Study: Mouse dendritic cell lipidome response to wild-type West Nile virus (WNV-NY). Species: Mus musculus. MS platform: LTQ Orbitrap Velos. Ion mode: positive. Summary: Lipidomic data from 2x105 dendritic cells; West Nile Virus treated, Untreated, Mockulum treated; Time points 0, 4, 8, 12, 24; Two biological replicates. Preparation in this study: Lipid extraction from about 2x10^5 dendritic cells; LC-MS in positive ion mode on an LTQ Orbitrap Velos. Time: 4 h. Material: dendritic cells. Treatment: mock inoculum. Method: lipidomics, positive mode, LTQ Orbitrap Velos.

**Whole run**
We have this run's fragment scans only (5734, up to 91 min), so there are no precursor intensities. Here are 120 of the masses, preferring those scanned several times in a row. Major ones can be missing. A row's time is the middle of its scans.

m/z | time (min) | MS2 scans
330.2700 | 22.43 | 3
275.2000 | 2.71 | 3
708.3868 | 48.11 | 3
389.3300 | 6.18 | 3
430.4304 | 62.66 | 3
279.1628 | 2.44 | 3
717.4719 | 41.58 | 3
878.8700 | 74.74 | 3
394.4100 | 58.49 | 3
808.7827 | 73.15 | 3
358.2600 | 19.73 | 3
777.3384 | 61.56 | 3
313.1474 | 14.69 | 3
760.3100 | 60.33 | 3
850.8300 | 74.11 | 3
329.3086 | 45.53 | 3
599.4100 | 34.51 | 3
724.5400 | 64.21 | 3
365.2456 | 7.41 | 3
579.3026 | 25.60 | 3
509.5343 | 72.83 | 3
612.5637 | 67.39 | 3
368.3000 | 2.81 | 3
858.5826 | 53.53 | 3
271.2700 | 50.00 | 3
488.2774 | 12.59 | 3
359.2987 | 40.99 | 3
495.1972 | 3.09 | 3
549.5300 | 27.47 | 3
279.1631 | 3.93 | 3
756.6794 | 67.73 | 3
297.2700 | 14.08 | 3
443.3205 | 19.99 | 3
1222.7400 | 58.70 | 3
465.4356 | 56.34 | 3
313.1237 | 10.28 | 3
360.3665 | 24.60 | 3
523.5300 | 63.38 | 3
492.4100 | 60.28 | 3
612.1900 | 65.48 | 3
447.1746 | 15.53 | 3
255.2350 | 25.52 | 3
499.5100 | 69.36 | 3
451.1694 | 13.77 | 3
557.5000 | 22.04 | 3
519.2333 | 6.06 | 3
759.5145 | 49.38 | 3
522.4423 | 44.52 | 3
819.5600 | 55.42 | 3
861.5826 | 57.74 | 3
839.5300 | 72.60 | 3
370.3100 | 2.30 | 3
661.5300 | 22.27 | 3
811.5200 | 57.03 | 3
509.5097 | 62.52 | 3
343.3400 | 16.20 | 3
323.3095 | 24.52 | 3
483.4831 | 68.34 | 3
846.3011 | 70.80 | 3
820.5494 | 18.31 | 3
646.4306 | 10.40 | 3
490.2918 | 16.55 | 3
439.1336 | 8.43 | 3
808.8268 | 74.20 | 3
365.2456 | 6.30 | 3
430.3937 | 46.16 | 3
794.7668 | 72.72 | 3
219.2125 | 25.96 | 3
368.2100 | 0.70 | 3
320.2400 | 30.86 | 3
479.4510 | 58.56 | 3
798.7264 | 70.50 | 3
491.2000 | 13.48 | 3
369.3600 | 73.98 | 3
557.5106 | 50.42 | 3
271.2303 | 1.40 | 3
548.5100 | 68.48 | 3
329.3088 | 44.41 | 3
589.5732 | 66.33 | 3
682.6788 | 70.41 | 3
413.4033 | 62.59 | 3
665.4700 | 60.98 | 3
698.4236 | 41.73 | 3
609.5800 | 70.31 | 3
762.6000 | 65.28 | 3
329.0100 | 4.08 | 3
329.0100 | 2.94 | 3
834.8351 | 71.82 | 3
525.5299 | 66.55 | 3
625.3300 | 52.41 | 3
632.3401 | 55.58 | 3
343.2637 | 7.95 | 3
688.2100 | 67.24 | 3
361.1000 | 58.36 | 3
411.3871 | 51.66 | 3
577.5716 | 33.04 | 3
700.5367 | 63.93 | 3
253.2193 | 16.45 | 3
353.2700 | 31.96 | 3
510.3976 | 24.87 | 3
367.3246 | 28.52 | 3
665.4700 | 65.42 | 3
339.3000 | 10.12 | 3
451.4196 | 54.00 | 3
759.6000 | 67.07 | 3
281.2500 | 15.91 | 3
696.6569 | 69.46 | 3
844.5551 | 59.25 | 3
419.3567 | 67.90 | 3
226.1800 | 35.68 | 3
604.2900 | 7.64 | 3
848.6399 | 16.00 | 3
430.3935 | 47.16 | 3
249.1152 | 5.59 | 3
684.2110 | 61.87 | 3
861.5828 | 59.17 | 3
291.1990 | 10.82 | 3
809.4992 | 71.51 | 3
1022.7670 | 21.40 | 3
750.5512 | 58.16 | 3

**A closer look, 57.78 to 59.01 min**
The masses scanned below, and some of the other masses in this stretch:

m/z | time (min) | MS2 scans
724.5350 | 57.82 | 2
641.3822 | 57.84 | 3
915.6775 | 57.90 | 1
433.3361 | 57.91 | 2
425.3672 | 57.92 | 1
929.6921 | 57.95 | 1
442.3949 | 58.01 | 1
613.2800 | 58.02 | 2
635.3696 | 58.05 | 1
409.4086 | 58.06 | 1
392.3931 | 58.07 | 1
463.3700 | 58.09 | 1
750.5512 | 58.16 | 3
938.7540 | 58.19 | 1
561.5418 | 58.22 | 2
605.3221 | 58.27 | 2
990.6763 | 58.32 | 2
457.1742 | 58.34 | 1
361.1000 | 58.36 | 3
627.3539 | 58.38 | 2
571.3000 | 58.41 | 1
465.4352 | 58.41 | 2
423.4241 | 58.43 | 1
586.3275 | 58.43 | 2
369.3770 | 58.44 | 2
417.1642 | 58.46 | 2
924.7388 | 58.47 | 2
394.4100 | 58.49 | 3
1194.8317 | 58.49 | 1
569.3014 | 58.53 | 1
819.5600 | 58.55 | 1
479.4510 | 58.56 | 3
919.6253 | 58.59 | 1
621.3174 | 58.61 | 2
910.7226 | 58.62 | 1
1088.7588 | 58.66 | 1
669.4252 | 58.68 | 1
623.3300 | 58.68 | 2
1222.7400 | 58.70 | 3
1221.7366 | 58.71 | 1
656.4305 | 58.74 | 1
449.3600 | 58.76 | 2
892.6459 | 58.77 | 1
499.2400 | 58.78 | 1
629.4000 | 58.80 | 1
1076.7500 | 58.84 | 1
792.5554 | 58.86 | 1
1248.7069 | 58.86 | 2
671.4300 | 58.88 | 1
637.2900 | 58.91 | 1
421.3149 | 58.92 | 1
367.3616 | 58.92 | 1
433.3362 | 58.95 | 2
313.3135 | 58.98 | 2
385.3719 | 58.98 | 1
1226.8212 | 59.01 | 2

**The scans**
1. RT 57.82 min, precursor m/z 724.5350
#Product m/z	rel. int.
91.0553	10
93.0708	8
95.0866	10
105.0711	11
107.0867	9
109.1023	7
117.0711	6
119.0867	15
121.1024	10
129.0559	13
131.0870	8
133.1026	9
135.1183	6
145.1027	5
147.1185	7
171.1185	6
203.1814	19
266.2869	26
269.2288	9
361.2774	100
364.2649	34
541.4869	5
Ion formula C41H75NO7P+; adduct and structure open. Likely class: Glycerophospholipids.
Assigned peaks:
91.0553: C7H7+
93.0708: C7H9+
95.0866: C7H11+
105.0711: C8H9+
107.0867: C8H11+
109.1023: C8H13+
117.0711: C9H9+
119.0867: C9H11+
121.1024: C9H13+
129.0559: C6H9O3+
131.0870: C10H11+
133.1026: C10H13+
135.1183: C10H15+
145.1027: C11H13+
147.1185: C11H15+
171.1185: C13H15+
203.1814: C15H23+
266.2869: C18H36N+
269.2288: C20H29+
361.2774: C23H37O3+

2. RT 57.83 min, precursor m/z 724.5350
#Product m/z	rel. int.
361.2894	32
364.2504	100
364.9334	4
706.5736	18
Ion formula C41H75NO7P+; adduct and structure open. Likely class: Glycerophospholipids. A better scan would help confirm this.
Assigned peaks:
361.2894: C20H42O3P+
364.2504: C21H34NO4+

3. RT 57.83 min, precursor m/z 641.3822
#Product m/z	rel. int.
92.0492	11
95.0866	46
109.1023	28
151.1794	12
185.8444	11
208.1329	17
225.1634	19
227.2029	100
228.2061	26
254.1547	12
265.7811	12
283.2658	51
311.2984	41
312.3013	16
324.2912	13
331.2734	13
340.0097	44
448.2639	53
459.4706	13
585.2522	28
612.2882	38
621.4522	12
Small ions: 109.1023 C8H13+, 95.0866 C7H11+.

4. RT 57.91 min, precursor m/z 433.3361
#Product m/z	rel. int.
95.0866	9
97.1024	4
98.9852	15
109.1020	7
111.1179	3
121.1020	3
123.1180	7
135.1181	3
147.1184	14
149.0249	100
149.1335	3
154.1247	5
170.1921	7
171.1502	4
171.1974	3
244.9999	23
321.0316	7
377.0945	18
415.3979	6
Best ion formula, uncertain: C27H45O4+. Likely class: Benzene and substituted derivatives. A better scan would help confirm this.
Assigned peaks:
95.0866: C7H11+
109.1020: C8H13+
123.1180: C9H15+
147.1184: C11H15+
149.0249: C8H5O3+

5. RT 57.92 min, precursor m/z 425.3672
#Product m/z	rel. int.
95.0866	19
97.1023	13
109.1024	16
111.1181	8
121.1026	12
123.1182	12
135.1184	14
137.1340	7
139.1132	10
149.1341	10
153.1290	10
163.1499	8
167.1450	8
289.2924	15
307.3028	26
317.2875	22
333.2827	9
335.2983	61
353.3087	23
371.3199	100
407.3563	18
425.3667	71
Ion formula C26H49O4+; adduct and structure open.
Assigned peaks:
95.0866: C7H11+
97.1023: C7H13+
109.1024: C8H13+
111.1181: C8H15+
121.1026: C9H13+
123.1182: C9H15+
135.1184: C10H15+
137.1340: C10H17+
139.1132: C9H15O+
149.1341: C11H17+
153.1290: C10H17O+
163.1499: C12H19+
167.1450: C11H19O+
289.2924: C21H37+
307.3028: C21H39O+
335.2983: C22H39O2+ (loss of C4H10O2)
353.3087: C22H41O3+ (loss of C4H8O)
371.3199: C22H43O4+ (loss of C4H6)
407.3563: C26H47O3+ (loss of H2O)
425.3667: C26H49O4+ precursor

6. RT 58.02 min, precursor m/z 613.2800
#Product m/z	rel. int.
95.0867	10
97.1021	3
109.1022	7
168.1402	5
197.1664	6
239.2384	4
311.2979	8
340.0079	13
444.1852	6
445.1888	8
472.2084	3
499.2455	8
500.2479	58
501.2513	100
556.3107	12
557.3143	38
Small ions: 109.1022 C8H13+, 95.0867 C7H11+.

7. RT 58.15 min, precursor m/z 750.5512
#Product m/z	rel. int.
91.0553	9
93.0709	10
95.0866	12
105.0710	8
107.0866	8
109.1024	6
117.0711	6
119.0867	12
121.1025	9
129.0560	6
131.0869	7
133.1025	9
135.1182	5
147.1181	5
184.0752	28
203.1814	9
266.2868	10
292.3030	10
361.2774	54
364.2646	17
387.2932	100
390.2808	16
Ion formula C43H77NO7P+; adduct and structure open. Likely class: Glycerophospholipids.
Assigned peaks:
91.0553: C7H7+
93.0709: C7H9+
95.0866: C7H11+
105.0710: C8H9+
107.0866: C8H11+
109.1024: C8H13+
117.0711: C9H9+
119.0867: C9H11+
121.1025: C9H13+
129.0560: C6H9O3+
131.0869: C10H11+
133.1025: C10H13+
135.1182: C10H15+
147.1181: C11H15+
184.0752: C5H15NO4P+
203.1814: C15H23+
266.2868: C18H36N+
292.3030: C20H38N+
361.2774: C23H37O3+
364.2646: C18H39NO4P+
387.2932: C25H39O3+

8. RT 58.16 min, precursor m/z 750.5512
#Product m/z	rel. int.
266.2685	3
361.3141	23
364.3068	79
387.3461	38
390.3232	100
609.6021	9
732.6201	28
Ion formula C43H77NO7P+; adduct and structure open. A better scan would help confirm this.

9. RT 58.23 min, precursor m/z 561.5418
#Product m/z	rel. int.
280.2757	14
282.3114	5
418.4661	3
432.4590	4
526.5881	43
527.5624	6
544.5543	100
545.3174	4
Best ion formula, uncertain: C36H69N2O2+. A better scan would help confirm this. Some main peaks are unassigned, so the spectrum may be mixed.

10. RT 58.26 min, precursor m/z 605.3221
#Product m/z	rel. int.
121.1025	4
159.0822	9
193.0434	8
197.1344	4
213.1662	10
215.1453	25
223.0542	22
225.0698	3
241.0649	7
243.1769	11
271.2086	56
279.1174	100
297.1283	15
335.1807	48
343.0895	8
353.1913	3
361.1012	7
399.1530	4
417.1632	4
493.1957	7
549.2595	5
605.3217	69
[M+H]+ of C33H50O6P2: Bis (2,4-di-tert-butylphenyl) pentaerythritol diphosphite, CC(C)(C)c1ccc(OP2OCC3(CO2)COP(Oc2ccc(C(C)(C)C)cc2C(C)(C)C)OC3)c(C(C)(C)C)c1, or an isomer much like it. Likely class: Benzene and substituted derivatives.
Ranked candidates for C33H50O6P2 [M+H]+:
Bis (2,4-di-tert-butylphenyl) pentaerythritol diphosphite, CC(C)(C)c1ccc(OP2OCC3(CO2)COP(Oc2ccc(C(C)(C)C)cc2C(C)(C)C)OC3)c(C(C)(C)C)c1 (0.41)
something else (0.59)
Assigned peaks:
159.0822: C11H11O+
213.1662: C16H21+
215.1453: C15H19O+
223.0542: C11H12O3P+
243.1769: C17H23O+
271.2086: C19H27O+
279.1174: C15H20O3P+
343.0895: C15H21O5P2+
361.1012: C15H23O6P2+
417.1632: C19H31O6P2+
493.1957: C25H35O6P2+
549.2595: C29H43O6P2+ (loss of C4H8)
605.3217: C33H51O6P2+ precursor

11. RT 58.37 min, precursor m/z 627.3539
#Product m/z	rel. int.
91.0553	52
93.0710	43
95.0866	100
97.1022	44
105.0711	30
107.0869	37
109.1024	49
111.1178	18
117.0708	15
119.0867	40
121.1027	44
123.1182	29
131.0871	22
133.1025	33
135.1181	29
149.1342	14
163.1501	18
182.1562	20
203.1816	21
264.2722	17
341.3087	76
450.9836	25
Small ions: 163.1501 C12H19+, 149.1342 C11H17+, 135.1181 C10H15+, 133.1025 C10H13+, 131.0871 C10H11+, 123.1182 C9H15+, 121.1027 C9H13+, 119.0867 C9H11+, 117.0708 C9H9+, 111.1178 C8H15+, 109.1024 C8H13+, 107.0869 C8H11+, 105.0711 C8H9+, 97.1022 C7H13+, 95.0866 C7H11+, 93.0710 C7H9+, 91.0553 C7H7+. Often a marker: 91.0553 (benzyl or tropylium); isomers are possible.

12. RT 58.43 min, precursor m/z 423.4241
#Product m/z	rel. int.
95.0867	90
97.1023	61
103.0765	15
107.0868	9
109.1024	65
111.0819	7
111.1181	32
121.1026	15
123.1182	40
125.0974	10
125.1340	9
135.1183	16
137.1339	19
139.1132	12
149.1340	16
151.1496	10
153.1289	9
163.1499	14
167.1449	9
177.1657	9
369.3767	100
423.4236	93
Formula candidates: C28H55O2+, score 0.69. Assuming C28H55O2+: fragments: 369.3767 C24H49O2+, 177.1657 C13H21+, 167.1449 C11H19O+, 163.1499 C12H19+, 153.1289 C10H17O+, 151.1496 C11H19+, 149.1340 C11H17+, 139.1132 C9H15O+, 137.1339 C10H17+, 135.1183 C10H15+, 125.1340 C9H17+, 125.0974 C8H13O+, 123.1182 C9H15+, 121.1026 C9H13+, 111.1181 C8H15+, 111.0819 C7H11O+, 109.1024 C8H13+, 107.0868 C8H11+, 103.0765 C5H11O2+, 97.1023 C7H13+, 95.0867 C7H11+.

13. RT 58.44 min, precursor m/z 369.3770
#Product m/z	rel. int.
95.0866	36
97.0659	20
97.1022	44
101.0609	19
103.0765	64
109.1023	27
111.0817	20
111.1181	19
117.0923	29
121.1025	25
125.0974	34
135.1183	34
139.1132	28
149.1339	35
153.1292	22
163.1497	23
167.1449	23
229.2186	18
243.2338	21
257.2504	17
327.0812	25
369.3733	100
Best ion formula, uncertain: C24H49O2+. Likely class: Fatty Acyls.
Assigned peaks:
95.0866: C7H11+
97.0659: C6H9O+
97.1022: C7H13+
101.0609: C5H9O2+
103.0765: C5H11O2+
109.1023: C8H13+
111.0817: C7H11O+
111.1181: C8H15+
117.0923: C6H13O2+
121.1025: C9H13+
125.0974: C8H13O+
135.1183: C10H15+
139.1132: C9H15O+
149.1339: C11H17+
153.1292: C10H17O+
163.1497: C12H19+
167.1449: C11H19O+
229.2186: C14H29O2+
243.2338: C15H31O2+
257.2504: C16H33O2+
369.3733: C24H49O2+ precursor

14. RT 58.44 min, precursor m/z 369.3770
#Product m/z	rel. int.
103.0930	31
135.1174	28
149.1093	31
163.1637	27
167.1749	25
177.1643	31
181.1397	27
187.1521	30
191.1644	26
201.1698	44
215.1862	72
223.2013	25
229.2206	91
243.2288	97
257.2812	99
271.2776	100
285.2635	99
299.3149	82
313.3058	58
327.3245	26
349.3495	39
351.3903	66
Best ion formula, uncertain: C24H49O2+. A better scan would help confirm this. Some main peaks are unassigned, so the spectrum may be mixed.

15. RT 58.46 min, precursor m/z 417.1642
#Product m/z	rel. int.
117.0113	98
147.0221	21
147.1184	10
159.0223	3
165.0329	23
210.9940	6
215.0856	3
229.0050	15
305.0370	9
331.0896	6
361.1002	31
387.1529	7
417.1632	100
Tentatively CC(C)(C)c1ccc(OP2OCC3(COP(O)OC3)CO2)c(C(C)(C)C)c1 or a related isomer (C19H30O6P2, [M+H]+).
Ranked candidates for C19H30O6P2 [M+H]+:
CC(C)(C)c1ccc(OP2OCC3(COP(O)OC3)CO2)c(C(C)(C)C)c1 (0.35)
CC(C)(C)c1cccc(C(C)(C)C)c1OP1OCC2(COP(O)OC2)CO1 (in silico) (0.03)
something else (0.62)
Assigned peaks:
147.0221: C5H8O3P+
147.1184: C11H15+
210.9940: C5H9O5P2+
229.0050: C5H11O6P2+
305.0370: C11H15O6P2+
331.0896: C14H21O5P2+ (loss of C5H10O)
361.1002: C15H23O6P2+ (loss of C4H8)
387.1529: C18H29O5P2+ (loss of CH2O)
417.1632: C19H31O6P2+ precursor

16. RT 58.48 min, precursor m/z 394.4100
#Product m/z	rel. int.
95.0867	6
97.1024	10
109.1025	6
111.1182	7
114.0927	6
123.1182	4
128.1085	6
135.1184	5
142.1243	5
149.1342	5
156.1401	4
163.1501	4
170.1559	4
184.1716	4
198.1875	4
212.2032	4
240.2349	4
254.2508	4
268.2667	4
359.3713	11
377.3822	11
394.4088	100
Probably FA 26:1 amide, C26H51NO, as [M+H]+.
Assigned peaks:
95.0867: C7H11+
97.1024: C7H13+
109.1025: C8H13+
111.1182: C8H15+
114.0927: C6H12NO+
123.1182: C9H15+
128.1085: C7H14NO+
135.1184: C10H15+
142.1243: C8H16NO+
149.1342: C11H17+
156.1401: C9H18NO+
163.1501: C12H19+
170.1559: C10H20NO+
184.1716: C11H22NO+
198.1875: C12H24NO+
212.2032: C13H26NO+
240.2349: C15H30NO+
254.2508: C16H32NO+
268.2667: C17H34NO+
359.3713: C26H47+ (loss of H2O + NH3)
377.3822: C26H49O+ (loss of NH3)
394.4088: C26H52NO+ precursor

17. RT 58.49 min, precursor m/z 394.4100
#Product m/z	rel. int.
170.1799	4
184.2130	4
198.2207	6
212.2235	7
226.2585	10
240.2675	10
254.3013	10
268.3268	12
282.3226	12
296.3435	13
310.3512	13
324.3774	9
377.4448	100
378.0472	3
Best ion formula, uncertain: C26H52NO+. A better scan would help confirm this. Some main peaks are unassigned, so the spectrum may be mixed.

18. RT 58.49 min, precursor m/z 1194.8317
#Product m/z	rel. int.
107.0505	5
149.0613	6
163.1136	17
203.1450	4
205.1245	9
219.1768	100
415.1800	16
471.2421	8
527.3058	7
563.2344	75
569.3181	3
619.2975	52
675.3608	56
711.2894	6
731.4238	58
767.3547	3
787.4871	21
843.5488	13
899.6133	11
Tentatively Antioxidant 1010, CC(C)(C)c1cc(CCC(=O)OCC(COC(=O)CCc2cc(C(C)(C)C)c(O)c(C(C)(C)C)c2)(COC(=O)CCc2cc(C(C)(C)C)c(O)c(C(C)(C)C)c2)COC(=O)CCc2cc(C(C)(C)C)c(O)c(C(C)(C)C)c2)cc(C(C)(C)C)c1O or a related isomer (C73H108O12, [M+NH4]+).
Ranked candidates for C73H108O12 [M+NH4]+:
Antioxidant 1010, CC(C)(C)c1cc(CCC(=O)OCC(COC(=O)CCc2cc(C(C)(C)C)c(O)c(C(C)(C)C)c2)(COC(=O)CCc2cc(C(C)(C)C)c(O)c(C(C)(C)C)c2)COC(=O)CCc2cc(C(C)(C)C)c(O)c(C(C)(C)C)c2)cc(C(C)(C)C)c1O (0.42)
something else (0.58)
Assigned peaks:
107.0505: C7H7O+
149.0613: C9H9O2+
163.1136: C11H15O+
205.1245: C13H17O2+
219.1768: C15H23O+
415.1800: C23H27O7+
471.2421: C27H35O7+
675.3608: C40H51O9+
731.4238: C44H59O9+
787.4871: C48H67O9+
843.5488: C52H75O9+
899.6133: C56H83O9+

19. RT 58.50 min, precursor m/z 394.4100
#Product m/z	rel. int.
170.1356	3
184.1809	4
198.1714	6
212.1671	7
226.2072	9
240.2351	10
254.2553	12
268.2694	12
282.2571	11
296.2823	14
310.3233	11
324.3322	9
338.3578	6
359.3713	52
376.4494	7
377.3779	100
Best ion formula, uncertain: C26H52NO+. A better scan would help confirm this.

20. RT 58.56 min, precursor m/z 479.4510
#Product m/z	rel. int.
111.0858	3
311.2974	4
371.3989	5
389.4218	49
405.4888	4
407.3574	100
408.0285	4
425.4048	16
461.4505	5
Best ion formula, uncertain: C31H59O3+. A better scan would help confirm this.
Assigned peaks:
407.3574: C26H47O3+ (loss of C5H12)
425.4048: C27H53O3+ (loss of C4H6)

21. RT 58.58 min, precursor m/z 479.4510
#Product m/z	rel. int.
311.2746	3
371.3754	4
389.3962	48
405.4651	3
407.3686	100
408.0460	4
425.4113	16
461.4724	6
Best ion formula, uncertain: C31H59O3+. A better scan would help confirm this. Some main peaks are unassigned, so the spectrum may be mixed.

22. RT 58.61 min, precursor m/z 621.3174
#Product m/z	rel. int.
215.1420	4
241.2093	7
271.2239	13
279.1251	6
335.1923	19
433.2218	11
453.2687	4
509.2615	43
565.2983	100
Ion formula C33H51O7P2+; adduct and structure open. A better scan would help confirm this. Some main peaks are unassigned, so the spectrum may be mixed.

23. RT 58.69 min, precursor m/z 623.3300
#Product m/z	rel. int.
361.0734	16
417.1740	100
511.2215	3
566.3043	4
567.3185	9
Best ion formula, uncertain: C33H53O7P2+. This ion alone may not settle the call.

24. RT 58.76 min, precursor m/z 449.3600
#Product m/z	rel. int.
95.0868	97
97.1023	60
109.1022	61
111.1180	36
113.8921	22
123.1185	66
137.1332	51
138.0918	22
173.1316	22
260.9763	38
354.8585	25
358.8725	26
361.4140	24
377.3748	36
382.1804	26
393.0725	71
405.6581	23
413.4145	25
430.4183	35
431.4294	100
Small ions: 123.1185 C9H15+, 111.1180 C8H15+, 109.1022 C8H13+, 97.1023 C7H13+, 95.0868 C7H11+.

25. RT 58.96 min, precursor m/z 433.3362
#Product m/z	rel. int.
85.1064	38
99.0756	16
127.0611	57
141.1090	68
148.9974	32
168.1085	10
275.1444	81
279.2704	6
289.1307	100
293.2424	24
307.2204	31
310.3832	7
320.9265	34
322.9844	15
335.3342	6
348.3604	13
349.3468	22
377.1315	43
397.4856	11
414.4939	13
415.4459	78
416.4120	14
Best ion formula, uncertain: C27H45O4+. A better scan would help confirm this. Some main peaks are unassigned, so the spectrum may be mixed.

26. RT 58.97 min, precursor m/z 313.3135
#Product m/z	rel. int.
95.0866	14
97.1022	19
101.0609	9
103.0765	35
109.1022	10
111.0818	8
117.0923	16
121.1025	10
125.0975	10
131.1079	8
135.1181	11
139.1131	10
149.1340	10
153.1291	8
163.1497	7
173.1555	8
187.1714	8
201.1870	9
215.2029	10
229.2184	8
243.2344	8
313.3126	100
Ion formula C20H41O2+; adduct and structure open. Likely class: Fatty Acyls.
Assigned peaks:
95.0866: C7H11+
97.1022: C7H13+
101.0609: C5H9O2+
103.0765: C5H11O2+
109.1022: C8H13+
111.0818: C7H11O+
117.0923: C6H13O2+
121.1025: C9H13+
125.0975: C8H13O+
131.1079: C7H15O2+
135.1181: C10H15+
139.1131: C9H15O+
149.1340: C11H17+
153.1291: C10H17O+
163.1497: C12H19+
173.1555: C10H21O2+
187.1714: C11H23O2+
201.1870: C12H25O2+
215.2029: C13H27O2+ (loss of C7H14)
229.2184: C14H29O2+ (loss of C6H12)
243.2344: C15H31O2+ (loss of C5H10)
313.3126: C20H41O2+ precursor

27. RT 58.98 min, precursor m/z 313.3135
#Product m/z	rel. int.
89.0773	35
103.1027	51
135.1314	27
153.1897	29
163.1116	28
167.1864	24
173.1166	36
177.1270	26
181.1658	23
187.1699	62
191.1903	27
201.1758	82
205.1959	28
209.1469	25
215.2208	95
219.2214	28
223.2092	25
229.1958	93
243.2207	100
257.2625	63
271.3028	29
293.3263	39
Ion formula C20H41O2+; adduct and structure open. A better scan would help confirm this. Some main peaks are unassigned, so the spectrum may be mixed.

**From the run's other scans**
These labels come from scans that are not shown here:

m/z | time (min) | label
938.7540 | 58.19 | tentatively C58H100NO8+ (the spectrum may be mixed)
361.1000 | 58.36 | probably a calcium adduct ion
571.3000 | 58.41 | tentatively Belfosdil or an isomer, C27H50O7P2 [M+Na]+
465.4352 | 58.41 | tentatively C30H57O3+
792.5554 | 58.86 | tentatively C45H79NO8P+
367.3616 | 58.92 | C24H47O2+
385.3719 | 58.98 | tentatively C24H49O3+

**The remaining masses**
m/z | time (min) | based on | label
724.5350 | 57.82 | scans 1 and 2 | C41H75NO7P+
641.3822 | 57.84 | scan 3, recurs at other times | unassigned (perhaps background, or a peak's tail)
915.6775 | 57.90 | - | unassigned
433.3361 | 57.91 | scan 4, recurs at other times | tentatively C27H45O4+ (perhaps background, or a peak's tail)
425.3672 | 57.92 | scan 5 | C26H49O4+
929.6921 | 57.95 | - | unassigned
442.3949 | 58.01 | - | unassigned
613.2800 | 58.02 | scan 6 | unassigned
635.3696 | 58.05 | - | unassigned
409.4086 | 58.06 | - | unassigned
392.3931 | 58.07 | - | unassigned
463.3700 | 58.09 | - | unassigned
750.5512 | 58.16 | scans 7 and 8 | C43H77NO7P+
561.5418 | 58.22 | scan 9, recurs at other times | tentatively C36H69N2O2+ (the spectrum may be mixed) (perhaps background, or a peak's tail)
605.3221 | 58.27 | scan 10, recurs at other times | Bis (2,4-di-tert-butylphenyl) pentaerythritol diphosphite or an isomer, C33H50O6P2 [M+H]+, usually a lab contaminant (perhaps background, or a peak's tail)
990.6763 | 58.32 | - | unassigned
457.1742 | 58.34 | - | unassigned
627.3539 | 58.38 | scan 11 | unassigned
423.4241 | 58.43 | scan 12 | unassigned
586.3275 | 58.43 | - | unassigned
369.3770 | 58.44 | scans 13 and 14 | tentatively C24H49O2+
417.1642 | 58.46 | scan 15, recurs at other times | tentatively CC(C)(C)c1ccc(OP2OCC3(COP(O)OC3)CO2)c(C(C)(C)C)c1 or an isomer, C19H30O6P2 [M+H]+, usually a lab contaminant (perhaps background, or a peak's tail)
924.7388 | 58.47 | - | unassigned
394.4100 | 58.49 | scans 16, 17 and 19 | likely FA 26:1 amide, C26H51NO [M+H]+, usually a lab contaminant
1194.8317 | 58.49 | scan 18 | tentatively Antioxidant 1010 or an isomer, C73H108O12 [M+NH4]+, usually a lab contaminant
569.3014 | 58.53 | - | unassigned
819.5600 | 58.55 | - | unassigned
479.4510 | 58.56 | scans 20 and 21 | tentatively C31H59O3+
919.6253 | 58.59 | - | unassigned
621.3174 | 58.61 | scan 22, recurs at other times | probably C33H51O7P2+ (the spectrum may be mixed) (perhaps background, or a peak's tail)
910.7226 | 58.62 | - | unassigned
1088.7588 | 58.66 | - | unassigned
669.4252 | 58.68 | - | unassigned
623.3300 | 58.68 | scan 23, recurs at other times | tentatively C33H53O7P2+ (perhaps background, or a peak's tail)
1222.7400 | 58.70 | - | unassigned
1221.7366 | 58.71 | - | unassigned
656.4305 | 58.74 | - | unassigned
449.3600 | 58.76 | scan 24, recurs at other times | unassigned (perhaps background, or a peak's tail)
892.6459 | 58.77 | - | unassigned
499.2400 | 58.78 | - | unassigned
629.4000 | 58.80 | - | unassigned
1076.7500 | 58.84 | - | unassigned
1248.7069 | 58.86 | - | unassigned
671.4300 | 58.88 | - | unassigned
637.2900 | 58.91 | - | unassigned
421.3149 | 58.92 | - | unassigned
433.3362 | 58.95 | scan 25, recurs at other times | tentatively C27H45O4+ (the spectrum may be mixed) (perhaps background, or a peak's tail)
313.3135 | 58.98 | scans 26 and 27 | C20H41O2+
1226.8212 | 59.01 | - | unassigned